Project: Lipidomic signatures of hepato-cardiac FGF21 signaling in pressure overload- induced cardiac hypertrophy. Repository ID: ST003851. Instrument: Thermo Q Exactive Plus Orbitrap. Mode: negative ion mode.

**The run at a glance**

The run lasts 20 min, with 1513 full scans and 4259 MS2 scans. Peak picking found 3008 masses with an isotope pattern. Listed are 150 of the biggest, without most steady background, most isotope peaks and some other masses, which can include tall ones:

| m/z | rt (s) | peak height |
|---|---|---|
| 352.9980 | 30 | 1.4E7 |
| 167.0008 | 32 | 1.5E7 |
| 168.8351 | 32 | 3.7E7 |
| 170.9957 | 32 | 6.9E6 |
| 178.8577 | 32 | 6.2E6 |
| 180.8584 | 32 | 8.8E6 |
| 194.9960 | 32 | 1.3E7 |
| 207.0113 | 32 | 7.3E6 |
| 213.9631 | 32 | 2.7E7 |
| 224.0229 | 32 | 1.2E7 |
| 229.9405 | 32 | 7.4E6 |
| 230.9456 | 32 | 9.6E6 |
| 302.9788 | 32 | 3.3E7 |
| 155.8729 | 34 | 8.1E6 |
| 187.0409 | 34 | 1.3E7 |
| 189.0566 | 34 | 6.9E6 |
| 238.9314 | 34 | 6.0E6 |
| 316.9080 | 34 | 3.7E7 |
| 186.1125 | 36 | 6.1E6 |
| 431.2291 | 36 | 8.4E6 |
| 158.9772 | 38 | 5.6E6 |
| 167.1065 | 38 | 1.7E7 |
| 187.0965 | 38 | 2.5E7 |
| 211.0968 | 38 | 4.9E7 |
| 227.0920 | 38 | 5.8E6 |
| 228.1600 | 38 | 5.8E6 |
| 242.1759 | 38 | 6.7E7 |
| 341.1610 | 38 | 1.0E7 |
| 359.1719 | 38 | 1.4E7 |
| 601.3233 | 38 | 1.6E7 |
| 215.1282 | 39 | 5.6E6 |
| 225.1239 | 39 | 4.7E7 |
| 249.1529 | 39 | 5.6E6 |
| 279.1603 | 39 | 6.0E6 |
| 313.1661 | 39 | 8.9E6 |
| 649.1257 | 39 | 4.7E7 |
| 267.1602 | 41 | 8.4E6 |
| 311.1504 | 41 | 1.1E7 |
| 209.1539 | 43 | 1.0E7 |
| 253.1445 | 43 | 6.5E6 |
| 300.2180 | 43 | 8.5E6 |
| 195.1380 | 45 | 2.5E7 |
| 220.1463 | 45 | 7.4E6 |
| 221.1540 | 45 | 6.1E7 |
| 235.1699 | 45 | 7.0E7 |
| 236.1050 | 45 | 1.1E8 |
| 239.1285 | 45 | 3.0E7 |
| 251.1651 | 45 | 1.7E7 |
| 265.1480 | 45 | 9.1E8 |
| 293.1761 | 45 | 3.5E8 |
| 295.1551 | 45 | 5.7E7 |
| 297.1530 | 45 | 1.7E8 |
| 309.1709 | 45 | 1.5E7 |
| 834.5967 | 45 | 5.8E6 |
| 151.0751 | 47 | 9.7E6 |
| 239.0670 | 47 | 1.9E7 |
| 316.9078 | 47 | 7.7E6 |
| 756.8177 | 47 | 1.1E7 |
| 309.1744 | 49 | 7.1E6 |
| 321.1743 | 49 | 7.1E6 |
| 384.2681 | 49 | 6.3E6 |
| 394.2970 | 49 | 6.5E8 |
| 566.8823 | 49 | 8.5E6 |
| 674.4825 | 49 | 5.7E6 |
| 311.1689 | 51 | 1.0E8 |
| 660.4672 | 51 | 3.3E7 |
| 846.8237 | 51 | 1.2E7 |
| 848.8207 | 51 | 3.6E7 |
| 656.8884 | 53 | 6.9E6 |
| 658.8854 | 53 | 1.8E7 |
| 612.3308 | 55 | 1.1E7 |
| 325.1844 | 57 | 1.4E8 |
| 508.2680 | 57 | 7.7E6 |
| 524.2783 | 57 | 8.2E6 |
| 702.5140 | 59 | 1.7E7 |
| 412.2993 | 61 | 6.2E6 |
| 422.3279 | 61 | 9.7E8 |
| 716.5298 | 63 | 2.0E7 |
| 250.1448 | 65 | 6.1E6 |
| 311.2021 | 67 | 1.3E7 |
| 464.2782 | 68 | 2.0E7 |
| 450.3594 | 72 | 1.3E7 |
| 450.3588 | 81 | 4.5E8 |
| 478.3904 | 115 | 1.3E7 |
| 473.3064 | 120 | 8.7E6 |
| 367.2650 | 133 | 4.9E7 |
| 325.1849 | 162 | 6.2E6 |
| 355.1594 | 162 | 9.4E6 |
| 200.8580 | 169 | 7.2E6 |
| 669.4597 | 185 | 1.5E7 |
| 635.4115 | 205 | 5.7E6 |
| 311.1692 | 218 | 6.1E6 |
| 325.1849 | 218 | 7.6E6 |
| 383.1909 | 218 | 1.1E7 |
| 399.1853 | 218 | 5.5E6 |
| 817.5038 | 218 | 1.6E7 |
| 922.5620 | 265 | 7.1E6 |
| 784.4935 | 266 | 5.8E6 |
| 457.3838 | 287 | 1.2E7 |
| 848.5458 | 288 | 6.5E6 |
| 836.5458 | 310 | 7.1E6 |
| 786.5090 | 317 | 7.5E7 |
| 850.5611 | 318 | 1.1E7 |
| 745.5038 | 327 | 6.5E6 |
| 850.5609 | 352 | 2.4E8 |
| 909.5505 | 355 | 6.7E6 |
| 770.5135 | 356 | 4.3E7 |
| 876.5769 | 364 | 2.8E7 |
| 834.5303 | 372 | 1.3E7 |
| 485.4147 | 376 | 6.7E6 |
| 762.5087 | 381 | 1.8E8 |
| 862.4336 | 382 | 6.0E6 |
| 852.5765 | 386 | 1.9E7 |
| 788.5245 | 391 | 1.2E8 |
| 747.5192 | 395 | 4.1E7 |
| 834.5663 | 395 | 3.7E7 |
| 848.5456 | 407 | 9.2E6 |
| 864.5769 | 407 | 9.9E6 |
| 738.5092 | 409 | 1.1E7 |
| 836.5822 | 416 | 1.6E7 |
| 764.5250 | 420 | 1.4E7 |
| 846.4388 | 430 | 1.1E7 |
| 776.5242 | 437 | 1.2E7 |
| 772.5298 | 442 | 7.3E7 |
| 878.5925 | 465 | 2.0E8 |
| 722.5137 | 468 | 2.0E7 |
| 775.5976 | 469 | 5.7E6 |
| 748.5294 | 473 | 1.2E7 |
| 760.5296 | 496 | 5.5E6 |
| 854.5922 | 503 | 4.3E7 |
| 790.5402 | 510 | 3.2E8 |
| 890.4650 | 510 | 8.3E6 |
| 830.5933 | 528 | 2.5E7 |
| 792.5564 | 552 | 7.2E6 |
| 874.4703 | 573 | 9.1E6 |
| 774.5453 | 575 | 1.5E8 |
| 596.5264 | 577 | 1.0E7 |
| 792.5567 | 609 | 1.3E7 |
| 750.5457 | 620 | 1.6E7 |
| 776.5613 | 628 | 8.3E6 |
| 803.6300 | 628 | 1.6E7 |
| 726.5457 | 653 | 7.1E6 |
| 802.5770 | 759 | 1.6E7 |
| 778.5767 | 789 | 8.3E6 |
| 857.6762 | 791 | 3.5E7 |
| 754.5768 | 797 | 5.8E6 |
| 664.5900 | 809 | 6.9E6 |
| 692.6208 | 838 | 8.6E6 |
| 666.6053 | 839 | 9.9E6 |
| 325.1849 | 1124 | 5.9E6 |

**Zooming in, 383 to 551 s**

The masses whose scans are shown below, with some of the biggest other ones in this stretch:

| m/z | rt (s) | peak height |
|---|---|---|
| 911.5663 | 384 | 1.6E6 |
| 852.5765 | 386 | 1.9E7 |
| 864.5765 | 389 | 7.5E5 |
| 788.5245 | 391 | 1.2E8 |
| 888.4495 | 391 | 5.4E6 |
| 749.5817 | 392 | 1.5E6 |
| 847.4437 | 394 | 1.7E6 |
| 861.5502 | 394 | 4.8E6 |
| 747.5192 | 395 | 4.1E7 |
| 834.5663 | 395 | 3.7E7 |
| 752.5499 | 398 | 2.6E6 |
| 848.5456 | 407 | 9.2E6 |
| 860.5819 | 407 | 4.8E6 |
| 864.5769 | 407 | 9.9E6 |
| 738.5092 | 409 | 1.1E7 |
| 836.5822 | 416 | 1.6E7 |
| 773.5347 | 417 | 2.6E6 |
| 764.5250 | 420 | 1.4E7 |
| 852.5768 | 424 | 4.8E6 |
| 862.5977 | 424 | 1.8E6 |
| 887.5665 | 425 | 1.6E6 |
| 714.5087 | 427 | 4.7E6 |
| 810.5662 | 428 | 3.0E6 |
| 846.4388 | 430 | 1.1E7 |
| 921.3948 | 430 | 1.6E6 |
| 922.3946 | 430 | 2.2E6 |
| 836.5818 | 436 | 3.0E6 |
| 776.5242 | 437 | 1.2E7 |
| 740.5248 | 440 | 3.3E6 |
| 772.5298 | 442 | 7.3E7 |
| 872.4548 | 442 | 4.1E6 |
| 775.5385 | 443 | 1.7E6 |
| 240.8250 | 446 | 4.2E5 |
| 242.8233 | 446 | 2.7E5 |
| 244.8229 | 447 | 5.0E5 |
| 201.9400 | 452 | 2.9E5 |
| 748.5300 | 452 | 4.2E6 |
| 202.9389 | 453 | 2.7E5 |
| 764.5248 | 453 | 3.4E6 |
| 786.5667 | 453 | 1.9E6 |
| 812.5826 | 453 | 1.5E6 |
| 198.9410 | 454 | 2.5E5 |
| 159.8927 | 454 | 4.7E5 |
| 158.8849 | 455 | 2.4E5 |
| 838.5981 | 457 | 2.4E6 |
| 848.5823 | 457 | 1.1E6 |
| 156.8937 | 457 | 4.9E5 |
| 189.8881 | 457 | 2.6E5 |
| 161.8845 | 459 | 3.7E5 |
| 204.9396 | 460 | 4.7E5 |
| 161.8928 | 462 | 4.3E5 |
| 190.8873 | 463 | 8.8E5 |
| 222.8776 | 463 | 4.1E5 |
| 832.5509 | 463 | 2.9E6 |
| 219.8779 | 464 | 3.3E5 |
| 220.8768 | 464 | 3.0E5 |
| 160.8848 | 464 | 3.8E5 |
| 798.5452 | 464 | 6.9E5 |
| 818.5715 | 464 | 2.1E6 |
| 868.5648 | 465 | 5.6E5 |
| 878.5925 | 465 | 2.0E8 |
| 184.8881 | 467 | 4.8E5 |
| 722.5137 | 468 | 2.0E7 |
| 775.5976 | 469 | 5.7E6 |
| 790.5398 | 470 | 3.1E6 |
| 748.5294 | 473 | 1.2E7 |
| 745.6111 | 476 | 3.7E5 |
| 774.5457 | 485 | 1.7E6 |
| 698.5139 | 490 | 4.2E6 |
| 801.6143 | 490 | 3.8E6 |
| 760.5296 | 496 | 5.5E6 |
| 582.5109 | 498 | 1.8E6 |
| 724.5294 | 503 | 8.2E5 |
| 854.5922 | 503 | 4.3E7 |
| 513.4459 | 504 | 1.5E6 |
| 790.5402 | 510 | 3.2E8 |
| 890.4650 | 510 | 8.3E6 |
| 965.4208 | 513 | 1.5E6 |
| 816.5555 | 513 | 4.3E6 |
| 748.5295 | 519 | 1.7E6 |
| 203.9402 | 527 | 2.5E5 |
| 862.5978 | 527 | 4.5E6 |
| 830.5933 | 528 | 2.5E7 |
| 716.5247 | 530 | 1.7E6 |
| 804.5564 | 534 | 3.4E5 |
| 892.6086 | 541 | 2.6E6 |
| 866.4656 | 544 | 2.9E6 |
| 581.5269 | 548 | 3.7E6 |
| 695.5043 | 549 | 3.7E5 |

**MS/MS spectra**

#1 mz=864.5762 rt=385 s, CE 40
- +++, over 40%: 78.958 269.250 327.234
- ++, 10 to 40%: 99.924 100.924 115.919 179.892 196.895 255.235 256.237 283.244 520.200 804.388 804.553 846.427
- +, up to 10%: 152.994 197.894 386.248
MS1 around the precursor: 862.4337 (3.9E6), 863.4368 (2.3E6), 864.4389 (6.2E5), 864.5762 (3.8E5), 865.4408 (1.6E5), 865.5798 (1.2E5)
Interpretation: Ion formula C48H83NO10P-; adduct and structure open. Some main peaks are unassigned, so the spectrum may be mixed. The spectrum may be mixed.

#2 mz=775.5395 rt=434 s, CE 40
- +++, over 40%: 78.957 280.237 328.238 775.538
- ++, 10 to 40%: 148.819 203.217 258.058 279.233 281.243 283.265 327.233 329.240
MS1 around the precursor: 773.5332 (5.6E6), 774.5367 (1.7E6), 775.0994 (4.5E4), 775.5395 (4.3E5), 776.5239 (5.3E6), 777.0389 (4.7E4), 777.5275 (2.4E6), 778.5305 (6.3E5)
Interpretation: Ion formula probably C42H78O10P-. What was isolated is the M+2 isotope of that ion.

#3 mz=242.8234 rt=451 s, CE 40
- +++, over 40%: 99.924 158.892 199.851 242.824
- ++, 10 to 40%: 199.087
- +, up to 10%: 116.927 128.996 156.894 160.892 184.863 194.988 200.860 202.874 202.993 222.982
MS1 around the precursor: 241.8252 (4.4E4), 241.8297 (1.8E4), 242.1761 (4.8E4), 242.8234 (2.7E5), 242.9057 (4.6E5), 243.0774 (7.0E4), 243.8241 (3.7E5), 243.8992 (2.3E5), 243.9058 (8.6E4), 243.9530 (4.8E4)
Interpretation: Reads as inorganic or metal-containing ion. (p = 0.80) The spectrum may be mixed.

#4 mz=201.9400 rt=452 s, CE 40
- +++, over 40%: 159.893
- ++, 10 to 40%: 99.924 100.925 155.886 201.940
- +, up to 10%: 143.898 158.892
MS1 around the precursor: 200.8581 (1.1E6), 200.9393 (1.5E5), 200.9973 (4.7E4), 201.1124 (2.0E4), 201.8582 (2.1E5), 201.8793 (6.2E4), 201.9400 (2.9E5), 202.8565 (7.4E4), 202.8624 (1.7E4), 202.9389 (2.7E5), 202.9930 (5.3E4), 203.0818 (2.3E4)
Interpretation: Reads as inorganic or metal-containing ion. (p = 0.80) The spectrum may be mixed.

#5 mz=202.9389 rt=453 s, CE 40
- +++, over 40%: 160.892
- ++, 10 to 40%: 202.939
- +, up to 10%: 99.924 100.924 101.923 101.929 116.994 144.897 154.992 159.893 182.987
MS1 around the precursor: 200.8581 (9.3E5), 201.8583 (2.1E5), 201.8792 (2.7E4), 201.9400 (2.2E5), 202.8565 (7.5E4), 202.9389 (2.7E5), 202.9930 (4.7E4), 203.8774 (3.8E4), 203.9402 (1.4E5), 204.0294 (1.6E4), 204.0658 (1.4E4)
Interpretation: Reads as inorganic or metal-containing ion. (p = 0.80)

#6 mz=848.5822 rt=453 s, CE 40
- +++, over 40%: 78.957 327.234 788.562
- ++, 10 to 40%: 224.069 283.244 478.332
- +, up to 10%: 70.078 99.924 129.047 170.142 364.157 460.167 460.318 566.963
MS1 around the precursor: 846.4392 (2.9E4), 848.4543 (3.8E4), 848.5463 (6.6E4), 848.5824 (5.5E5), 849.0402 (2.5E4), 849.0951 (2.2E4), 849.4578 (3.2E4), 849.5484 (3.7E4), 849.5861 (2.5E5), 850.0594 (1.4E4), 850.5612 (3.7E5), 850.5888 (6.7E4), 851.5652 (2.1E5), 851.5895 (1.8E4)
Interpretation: Ion C48H83NO9P-, likely [M+HCOO]- of C47H82NO7P; structure open. (p = 0.94).
Annotated peaks: 478.332: C31H44NO3-; 460.318: C24H47NO5P-; 327.234: C22H31O2-; 224.069: C7H15NO5P-

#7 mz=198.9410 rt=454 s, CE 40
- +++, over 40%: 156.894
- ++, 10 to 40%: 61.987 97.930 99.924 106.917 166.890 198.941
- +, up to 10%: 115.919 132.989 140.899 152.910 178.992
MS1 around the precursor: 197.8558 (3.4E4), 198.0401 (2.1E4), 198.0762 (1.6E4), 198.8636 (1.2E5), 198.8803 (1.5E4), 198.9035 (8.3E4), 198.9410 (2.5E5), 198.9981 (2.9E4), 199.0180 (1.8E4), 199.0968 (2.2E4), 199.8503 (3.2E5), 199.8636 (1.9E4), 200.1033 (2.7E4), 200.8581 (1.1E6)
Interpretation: Reads as inorganic or metal-containing ion. (p = 0.80) The spectrum may be mixed.

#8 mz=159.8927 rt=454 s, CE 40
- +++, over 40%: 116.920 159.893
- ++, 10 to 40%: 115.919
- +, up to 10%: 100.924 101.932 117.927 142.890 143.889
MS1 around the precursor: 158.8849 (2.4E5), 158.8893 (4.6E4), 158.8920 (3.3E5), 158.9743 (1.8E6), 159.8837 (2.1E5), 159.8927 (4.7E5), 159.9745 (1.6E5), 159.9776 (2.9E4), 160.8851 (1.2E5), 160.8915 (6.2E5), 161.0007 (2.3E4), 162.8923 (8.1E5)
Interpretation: Reads as inorganic or metal-containing ion. (p = 0.80)

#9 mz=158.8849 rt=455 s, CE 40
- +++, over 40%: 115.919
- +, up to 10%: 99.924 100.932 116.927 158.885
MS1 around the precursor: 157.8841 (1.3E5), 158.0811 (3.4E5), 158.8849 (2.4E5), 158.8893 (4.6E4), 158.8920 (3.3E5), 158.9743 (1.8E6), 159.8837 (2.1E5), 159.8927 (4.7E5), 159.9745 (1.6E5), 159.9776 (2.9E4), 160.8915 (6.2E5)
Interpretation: Reads as inorganic or metal-containing ion. (p = 0.80) The spectrum may be mixed.

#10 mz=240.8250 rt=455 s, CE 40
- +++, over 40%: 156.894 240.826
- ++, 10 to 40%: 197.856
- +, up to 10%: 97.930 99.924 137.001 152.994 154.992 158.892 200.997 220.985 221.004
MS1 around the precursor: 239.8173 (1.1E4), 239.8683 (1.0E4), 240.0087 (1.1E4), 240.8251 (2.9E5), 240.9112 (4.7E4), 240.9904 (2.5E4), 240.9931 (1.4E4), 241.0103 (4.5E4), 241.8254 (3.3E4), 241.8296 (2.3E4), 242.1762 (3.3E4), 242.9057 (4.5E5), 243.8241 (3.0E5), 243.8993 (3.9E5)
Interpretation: Reads as inorganic or metal-containing ion. (p = 0.80)

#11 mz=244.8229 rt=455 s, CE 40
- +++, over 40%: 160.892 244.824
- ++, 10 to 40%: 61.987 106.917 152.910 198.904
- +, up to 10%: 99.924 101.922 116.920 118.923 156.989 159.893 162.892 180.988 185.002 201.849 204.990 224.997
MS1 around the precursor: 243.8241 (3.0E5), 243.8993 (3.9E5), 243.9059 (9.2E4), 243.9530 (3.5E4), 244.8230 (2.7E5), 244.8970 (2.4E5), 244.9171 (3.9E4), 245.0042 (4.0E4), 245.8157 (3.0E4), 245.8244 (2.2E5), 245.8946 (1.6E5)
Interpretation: Reads as inorganic or metal-containing ion. (p = 0.80) The spectrum may be mixed.

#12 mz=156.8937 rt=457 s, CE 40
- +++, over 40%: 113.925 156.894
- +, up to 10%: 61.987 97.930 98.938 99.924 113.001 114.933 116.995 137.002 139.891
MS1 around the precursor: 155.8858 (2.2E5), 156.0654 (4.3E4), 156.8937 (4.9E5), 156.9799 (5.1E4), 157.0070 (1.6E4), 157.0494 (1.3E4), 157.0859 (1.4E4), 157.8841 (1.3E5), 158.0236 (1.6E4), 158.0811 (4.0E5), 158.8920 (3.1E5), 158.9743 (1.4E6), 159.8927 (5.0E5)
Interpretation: Reads as inorganic or metal-containing ion. (p = 0.80)

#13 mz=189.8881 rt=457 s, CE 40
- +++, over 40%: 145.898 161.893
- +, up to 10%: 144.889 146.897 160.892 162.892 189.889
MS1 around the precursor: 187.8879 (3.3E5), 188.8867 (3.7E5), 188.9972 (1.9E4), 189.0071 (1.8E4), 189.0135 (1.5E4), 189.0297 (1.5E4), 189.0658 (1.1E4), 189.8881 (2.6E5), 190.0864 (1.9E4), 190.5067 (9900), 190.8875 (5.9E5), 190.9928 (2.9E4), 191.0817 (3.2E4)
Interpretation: Reads as inorganic or metal-containing ion. (p = 0.80)

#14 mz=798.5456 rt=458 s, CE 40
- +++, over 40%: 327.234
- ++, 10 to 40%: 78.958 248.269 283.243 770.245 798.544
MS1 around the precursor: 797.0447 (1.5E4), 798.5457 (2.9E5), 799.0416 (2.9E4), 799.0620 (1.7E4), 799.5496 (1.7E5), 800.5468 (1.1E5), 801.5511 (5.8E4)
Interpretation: Ion formula C47H77NO7P-; adduct and structure open.

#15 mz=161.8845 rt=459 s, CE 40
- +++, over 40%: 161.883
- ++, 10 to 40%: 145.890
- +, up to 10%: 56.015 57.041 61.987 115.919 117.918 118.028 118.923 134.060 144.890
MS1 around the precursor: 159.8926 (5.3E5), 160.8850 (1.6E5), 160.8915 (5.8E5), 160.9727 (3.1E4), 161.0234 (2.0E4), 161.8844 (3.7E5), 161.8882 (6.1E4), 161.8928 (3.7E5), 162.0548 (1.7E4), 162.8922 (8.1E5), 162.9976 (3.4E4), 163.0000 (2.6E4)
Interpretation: Reads as inorganic or metal-containing ion. (p = 0.80) The spectrum may be mixed.

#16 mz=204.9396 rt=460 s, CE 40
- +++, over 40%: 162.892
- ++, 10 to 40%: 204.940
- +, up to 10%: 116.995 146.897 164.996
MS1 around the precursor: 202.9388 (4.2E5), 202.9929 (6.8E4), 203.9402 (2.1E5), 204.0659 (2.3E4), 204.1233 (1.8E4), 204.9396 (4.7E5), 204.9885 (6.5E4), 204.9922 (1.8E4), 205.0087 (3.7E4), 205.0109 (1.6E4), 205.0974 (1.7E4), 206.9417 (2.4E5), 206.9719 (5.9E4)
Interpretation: Reads as inorganic or metal-containing ion. (p = 0.80)

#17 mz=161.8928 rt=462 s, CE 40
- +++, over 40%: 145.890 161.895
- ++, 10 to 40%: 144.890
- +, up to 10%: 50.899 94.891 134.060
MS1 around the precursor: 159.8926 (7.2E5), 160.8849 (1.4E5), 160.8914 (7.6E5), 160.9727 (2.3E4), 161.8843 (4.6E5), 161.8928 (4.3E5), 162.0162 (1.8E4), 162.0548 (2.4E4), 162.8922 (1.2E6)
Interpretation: Reads as inorganic or metal-containing ion. (p = 0.80) The spectrum may be mixed.

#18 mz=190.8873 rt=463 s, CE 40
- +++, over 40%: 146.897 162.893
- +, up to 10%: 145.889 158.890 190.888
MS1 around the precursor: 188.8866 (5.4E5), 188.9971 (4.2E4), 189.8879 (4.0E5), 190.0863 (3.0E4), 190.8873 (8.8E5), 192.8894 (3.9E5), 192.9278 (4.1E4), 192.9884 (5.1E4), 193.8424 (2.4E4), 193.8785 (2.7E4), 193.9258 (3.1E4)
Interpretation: Reads as inorganic or metal-containing ion. (p = 0.80)

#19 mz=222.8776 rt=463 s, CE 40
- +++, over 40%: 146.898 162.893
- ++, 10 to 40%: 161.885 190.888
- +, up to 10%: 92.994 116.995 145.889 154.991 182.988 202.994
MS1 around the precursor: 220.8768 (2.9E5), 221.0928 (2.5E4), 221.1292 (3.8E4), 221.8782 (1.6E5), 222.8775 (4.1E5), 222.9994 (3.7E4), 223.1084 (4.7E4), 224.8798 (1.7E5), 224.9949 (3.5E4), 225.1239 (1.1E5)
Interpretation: Reads as inorganic or metal-containing ion. (p = 0.80)

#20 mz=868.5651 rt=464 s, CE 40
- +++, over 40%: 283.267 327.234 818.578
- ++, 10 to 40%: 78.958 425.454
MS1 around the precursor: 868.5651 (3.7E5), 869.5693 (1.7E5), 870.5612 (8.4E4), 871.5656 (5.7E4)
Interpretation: Ion formula probably C48H84ClNO8P-. This scan alone may not settle the call.

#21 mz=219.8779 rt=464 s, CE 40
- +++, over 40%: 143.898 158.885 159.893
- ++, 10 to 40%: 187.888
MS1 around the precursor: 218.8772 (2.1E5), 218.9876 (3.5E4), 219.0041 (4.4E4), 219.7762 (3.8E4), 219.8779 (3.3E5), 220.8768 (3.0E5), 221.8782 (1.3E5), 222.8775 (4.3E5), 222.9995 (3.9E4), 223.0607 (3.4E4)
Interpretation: Reads as inorganic or metal-containing ion. (p = 0.80)

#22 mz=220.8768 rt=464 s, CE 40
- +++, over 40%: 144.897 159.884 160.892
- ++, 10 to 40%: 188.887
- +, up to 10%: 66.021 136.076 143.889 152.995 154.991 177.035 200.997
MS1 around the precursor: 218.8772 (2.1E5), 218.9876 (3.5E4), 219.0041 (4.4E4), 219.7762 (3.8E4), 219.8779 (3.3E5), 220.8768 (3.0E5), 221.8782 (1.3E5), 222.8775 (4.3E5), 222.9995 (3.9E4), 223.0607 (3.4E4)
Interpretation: Reads as inorganic or metal-containing ion. (p = 0.80)

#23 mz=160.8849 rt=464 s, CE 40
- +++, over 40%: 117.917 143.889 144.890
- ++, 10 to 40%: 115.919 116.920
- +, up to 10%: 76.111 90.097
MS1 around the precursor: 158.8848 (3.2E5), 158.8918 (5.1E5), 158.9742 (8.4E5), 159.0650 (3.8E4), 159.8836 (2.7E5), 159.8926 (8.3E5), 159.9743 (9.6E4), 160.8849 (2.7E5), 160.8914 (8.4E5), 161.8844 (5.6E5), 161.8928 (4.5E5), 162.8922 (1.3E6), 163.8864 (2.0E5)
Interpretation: Reads as inorganic or metal-containing ion. (p = 0.80) The spectrum may be mixed.

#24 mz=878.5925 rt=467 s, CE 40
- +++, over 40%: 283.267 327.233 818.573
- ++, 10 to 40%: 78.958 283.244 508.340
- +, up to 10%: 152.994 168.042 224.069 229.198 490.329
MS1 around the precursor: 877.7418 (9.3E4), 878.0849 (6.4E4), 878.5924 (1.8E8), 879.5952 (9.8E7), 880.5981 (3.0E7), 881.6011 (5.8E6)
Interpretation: A weak lead: PC 40:6, C48H84NO8P, [M+HCOO]-.

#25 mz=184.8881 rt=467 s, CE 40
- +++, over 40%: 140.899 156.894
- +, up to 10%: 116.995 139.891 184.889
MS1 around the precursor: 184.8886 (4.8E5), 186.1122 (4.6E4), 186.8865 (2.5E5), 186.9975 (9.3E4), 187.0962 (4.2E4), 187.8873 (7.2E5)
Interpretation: Reads as inorganic or metal-containing ion. (p = 0.80)

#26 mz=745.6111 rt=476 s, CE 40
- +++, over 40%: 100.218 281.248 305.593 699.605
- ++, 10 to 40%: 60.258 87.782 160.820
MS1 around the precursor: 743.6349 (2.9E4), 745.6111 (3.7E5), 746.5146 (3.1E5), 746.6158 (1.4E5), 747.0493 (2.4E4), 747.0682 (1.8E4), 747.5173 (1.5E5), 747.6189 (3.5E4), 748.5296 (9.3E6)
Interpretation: Ion formula probably C45H81N2O6-. Some main peaks are unassigned, so the spectrum may be mixed.

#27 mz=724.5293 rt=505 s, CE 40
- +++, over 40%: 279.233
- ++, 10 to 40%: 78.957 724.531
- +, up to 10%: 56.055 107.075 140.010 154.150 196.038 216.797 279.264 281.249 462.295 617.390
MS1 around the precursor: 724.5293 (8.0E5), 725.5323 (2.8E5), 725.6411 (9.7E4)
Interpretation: Ion C41H75NO7P-, likely [M-H]- of C41H76NO7P; structure open. This scan alone may not settle the call. (p = 0.75).
Annotated peaks: 724.531: C41H75NO7P- precursor; 281.249: C18H33O2-; 279.233: C18H31O2-

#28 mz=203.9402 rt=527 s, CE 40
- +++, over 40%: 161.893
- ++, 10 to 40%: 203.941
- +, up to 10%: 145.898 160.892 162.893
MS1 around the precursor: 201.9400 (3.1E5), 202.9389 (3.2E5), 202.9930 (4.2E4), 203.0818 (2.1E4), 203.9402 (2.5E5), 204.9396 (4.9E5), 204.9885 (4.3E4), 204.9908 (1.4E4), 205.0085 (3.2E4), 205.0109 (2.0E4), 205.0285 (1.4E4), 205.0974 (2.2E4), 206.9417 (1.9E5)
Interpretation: Reads as inorganic or metal-containing ion. (p = 0.80)

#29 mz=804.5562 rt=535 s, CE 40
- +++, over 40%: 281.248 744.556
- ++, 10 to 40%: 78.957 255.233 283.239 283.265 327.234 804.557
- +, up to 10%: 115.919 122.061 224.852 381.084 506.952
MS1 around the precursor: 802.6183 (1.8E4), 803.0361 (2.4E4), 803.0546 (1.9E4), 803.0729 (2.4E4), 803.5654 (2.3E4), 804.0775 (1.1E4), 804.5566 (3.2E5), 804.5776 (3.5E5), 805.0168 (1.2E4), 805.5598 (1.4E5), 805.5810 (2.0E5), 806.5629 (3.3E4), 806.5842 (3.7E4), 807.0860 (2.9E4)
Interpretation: Probably PC 38:6, C46H80NO8P, as [M-H]-. (p = 0.80) The spectrum may be mixed.
Annotated peaks: 804.557: C46H79NO8P- precursor; 281.248: C18H33O2-; 255.233: C16H31O2-; 122.061: C7H8NO-

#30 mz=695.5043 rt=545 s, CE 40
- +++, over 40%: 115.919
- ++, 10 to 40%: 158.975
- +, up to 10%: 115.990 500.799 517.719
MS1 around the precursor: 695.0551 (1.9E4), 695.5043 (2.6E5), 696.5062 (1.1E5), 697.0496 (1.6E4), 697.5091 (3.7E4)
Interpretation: Reads as inorganic or metal-containing ion. (p = 0.65)

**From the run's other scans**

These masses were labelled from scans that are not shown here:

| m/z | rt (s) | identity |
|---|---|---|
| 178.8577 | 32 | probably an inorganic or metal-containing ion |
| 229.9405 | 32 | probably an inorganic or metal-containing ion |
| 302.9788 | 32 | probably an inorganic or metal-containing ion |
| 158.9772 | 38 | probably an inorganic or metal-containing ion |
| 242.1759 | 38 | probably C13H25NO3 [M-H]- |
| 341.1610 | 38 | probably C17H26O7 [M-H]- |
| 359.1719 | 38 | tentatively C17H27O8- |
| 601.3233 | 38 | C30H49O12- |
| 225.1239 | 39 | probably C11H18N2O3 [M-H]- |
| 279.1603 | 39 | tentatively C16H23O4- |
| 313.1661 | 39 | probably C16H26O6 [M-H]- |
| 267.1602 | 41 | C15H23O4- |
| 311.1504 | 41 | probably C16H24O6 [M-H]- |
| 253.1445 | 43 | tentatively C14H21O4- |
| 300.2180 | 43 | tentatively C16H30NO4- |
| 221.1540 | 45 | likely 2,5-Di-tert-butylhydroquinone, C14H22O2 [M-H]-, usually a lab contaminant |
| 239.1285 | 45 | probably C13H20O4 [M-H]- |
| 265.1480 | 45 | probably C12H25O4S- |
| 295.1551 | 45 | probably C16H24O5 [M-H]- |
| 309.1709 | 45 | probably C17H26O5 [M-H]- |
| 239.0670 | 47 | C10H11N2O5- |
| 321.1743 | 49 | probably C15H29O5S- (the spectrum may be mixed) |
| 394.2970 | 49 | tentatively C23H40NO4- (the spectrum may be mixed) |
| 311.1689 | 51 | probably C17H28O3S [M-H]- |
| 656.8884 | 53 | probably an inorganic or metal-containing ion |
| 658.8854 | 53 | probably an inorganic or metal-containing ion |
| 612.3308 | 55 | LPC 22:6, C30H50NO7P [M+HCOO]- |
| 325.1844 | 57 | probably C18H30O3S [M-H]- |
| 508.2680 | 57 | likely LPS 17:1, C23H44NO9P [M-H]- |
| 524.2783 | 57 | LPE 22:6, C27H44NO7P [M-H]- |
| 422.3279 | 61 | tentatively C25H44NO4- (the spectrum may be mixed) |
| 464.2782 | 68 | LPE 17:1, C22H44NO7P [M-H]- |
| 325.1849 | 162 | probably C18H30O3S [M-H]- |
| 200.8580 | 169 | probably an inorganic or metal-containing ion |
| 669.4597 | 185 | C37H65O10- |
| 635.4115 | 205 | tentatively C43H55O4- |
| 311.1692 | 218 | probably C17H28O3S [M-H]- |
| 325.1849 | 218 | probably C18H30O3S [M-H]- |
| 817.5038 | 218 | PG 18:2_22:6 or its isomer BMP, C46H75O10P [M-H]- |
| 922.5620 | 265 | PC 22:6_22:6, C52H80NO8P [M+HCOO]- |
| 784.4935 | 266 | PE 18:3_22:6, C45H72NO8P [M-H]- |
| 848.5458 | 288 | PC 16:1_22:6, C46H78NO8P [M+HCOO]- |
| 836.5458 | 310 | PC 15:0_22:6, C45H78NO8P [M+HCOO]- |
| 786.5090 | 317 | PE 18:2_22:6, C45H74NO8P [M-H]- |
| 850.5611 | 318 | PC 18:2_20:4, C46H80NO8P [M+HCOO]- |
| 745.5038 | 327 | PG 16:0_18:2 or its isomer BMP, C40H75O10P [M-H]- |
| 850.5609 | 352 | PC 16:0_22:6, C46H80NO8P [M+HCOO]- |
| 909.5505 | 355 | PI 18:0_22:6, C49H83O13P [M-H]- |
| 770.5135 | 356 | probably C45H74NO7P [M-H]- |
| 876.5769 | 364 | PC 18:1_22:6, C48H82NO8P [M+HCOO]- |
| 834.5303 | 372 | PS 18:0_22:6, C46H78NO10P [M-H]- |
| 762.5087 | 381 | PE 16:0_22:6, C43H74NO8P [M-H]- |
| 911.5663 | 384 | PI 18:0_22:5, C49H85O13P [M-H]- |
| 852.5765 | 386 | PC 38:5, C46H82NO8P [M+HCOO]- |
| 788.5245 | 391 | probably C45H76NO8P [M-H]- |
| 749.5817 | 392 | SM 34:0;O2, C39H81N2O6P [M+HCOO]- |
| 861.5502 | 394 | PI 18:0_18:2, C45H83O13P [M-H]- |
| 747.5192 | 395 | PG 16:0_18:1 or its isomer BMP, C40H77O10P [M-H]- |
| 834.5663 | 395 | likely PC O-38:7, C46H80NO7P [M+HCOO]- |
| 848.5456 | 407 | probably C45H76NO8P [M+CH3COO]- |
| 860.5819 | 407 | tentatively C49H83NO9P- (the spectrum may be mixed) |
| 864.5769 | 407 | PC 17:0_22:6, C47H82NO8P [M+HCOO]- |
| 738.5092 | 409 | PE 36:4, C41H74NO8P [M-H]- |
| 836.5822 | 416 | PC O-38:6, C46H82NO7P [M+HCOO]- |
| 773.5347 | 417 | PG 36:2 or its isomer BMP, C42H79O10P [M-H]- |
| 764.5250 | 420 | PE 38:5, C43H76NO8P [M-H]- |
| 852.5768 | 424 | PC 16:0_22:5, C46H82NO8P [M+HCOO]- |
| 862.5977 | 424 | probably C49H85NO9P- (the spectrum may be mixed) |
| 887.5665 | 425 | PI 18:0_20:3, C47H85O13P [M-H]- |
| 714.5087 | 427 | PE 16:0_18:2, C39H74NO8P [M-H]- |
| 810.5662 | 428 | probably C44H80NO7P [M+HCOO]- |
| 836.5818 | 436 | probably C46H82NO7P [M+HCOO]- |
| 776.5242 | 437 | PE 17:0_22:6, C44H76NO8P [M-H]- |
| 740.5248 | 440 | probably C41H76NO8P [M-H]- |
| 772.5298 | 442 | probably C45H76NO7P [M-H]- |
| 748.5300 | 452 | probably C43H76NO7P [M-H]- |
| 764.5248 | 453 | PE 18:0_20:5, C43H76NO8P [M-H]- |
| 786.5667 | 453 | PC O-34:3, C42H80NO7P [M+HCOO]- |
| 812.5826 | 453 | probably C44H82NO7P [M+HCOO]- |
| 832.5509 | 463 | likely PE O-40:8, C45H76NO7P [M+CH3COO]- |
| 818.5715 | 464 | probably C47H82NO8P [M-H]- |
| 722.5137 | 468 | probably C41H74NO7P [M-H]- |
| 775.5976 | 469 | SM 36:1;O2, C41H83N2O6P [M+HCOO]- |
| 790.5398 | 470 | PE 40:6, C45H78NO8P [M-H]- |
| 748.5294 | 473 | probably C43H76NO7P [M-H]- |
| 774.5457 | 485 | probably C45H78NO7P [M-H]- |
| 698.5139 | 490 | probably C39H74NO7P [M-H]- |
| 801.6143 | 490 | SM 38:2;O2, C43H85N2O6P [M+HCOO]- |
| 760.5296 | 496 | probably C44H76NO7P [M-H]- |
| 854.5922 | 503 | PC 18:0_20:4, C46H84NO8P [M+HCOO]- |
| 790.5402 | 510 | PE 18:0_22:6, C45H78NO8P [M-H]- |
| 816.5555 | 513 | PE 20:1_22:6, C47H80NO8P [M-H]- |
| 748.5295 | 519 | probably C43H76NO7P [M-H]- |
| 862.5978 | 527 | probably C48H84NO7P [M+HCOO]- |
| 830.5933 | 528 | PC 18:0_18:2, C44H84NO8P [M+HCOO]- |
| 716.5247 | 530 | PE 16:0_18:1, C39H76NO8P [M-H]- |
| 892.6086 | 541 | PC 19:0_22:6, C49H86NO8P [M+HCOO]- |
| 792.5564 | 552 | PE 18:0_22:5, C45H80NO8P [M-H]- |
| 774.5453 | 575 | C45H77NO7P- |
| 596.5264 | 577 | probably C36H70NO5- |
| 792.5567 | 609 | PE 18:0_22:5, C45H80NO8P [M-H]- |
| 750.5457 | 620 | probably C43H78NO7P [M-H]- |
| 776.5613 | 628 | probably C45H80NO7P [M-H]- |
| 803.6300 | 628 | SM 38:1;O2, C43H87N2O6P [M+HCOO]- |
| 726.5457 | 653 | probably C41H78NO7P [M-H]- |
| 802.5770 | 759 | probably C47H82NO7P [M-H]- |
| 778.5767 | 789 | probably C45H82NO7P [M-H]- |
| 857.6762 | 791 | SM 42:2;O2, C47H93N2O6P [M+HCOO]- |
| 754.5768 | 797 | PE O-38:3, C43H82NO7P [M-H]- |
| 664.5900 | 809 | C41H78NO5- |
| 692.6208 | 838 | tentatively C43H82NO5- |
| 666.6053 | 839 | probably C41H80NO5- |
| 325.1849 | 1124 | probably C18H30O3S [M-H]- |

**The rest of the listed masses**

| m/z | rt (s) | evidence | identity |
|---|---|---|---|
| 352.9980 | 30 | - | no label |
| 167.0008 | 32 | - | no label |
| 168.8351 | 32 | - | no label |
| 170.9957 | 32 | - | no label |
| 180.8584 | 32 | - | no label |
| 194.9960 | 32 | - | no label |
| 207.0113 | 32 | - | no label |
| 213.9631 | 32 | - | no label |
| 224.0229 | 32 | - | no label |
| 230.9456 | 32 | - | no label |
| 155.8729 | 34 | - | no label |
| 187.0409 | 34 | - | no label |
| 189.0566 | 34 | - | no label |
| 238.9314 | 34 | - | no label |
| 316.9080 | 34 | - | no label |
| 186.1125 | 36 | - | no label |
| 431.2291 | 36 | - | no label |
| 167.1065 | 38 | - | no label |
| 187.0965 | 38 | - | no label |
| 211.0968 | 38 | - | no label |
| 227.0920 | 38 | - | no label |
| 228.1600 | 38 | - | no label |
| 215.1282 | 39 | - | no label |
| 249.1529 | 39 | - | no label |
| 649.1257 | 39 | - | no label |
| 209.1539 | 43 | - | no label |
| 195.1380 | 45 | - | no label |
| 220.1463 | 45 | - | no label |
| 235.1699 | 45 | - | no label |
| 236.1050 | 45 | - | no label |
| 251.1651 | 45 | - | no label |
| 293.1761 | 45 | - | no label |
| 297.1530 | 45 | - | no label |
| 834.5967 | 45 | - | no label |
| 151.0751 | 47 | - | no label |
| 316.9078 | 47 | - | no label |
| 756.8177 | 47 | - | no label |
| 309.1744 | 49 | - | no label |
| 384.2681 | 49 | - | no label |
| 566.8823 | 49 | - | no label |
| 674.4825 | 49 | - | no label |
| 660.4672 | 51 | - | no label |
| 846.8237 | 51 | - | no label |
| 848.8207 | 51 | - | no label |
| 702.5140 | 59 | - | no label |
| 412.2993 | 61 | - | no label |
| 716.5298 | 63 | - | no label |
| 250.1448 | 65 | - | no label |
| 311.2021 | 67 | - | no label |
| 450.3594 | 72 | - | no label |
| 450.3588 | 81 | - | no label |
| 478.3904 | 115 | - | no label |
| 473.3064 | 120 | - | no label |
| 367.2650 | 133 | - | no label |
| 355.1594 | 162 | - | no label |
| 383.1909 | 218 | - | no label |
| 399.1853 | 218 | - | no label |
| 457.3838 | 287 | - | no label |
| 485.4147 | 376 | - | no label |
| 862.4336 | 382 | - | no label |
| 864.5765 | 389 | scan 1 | probably C48H83NO10P- (the spectrum may be mixed) |
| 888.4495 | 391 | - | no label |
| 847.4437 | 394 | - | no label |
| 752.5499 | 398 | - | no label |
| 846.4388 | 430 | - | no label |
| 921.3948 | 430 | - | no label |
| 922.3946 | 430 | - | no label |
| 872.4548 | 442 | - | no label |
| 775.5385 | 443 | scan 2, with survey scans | probably an isotope peak of 772.5298 |
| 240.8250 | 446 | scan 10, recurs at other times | probably an inorganic or metal-containing ion (perhaps background, or a peak's tail) |
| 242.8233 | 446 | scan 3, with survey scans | probably an isotope peak of 240.8250 |
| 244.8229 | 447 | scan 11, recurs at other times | probably an inorganic or metal-containing ion (perhaps background, or a peak's tail) |
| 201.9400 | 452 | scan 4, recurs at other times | probably an inorganic or metal-containing ion (perhaps background, or a peak's tail) |
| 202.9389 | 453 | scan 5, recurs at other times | probably an inorganic or metal-containing ion (perhaps background, or a peak's tail) |
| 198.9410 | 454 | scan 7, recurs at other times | probably an inorganic or metal-containing ion (perhaps background, or a peak's tail) |
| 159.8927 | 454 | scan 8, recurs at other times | probably an inorganic or metal-containing ion (perhaps background, or a peak's tail) |
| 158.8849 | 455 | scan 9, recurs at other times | probably an inorganic or metal-containing ion (perhaps background, or a peak's tail) |
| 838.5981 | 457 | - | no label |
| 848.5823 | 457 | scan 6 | probably C47H82NO7P [M+HCOO]- |
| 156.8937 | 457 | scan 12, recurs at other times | probably an inorganic or metal-containing ion (perhaps background, or a peak's tail) |
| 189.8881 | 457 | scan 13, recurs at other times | probably an inorganic or metal-containing ion (perhaps background, or a peak's tail) |
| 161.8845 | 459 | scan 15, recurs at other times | probably an inorganic or metal-containing ion (perhaps background, or a peak's tail) |
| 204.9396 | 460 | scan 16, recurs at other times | probably an inorganic or metal-containing ion (perhaps background, or a peak's tail) |
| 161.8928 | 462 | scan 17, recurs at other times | probably an inorganic or metal-containing ion (perhaps background, or a peak's tail) |
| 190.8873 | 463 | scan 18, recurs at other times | probably an inorganic or metal-containing ion (perhaps background, or a peak's tail) |
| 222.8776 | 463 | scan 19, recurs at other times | probably an inorganic or metal-containing ion (perhaps background, or a peak's tail) |
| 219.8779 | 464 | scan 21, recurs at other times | probably an inorganic or metal-containing ion (perhaps background, or a peak's tail) |
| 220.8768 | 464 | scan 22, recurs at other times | probably an inorganic or metal-containing ion (perhaps background, or a peak's tail) |
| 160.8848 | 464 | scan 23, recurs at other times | probably an inorganic or metal-containing ion (perhaps background, or a peak's tail) |
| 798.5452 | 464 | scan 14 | probably C47H77NO7P- |
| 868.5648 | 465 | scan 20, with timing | probably [M+Cl]- of the molecule that gives 878.5925 (tentatively PC 40:6) |
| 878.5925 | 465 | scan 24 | tentatively PC 40:6, C48H84NO8P [M+HCOO]- |
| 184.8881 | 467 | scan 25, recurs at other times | probably an inorganic or metal-containing ion (perhaps background, or a peak's tail) |
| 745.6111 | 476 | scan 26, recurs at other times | tentatively C45H81N2O6- (the spectrum may be mixed) (perhaps background, or a peak's tail) |
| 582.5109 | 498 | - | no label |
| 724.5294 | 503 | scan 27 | probably C41H76NO7P [M-H]- |
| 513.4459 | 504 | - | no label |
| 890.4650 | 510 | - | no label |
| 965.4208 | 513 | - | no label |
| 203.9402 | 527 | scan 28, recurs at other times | probably an inorganic or metal-containing ion (perhaps background, or a peak's tail) |
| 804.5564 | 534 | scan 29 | likely PC 38:6, C46H80NO8P [M-H]- (the spectrum may be mixed) |
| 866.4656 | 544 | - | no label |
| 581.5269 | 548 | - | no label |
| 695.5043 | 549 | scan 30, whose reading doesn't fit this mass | no label |
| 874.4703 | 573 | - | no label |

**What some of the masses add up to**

- At 465 s, 2 masses probably come from one molecule, tentatively PC 40:6 (C48H84NO8P): 878.5925 [M+HCOO]- and 868.5648 [M+Cl]-.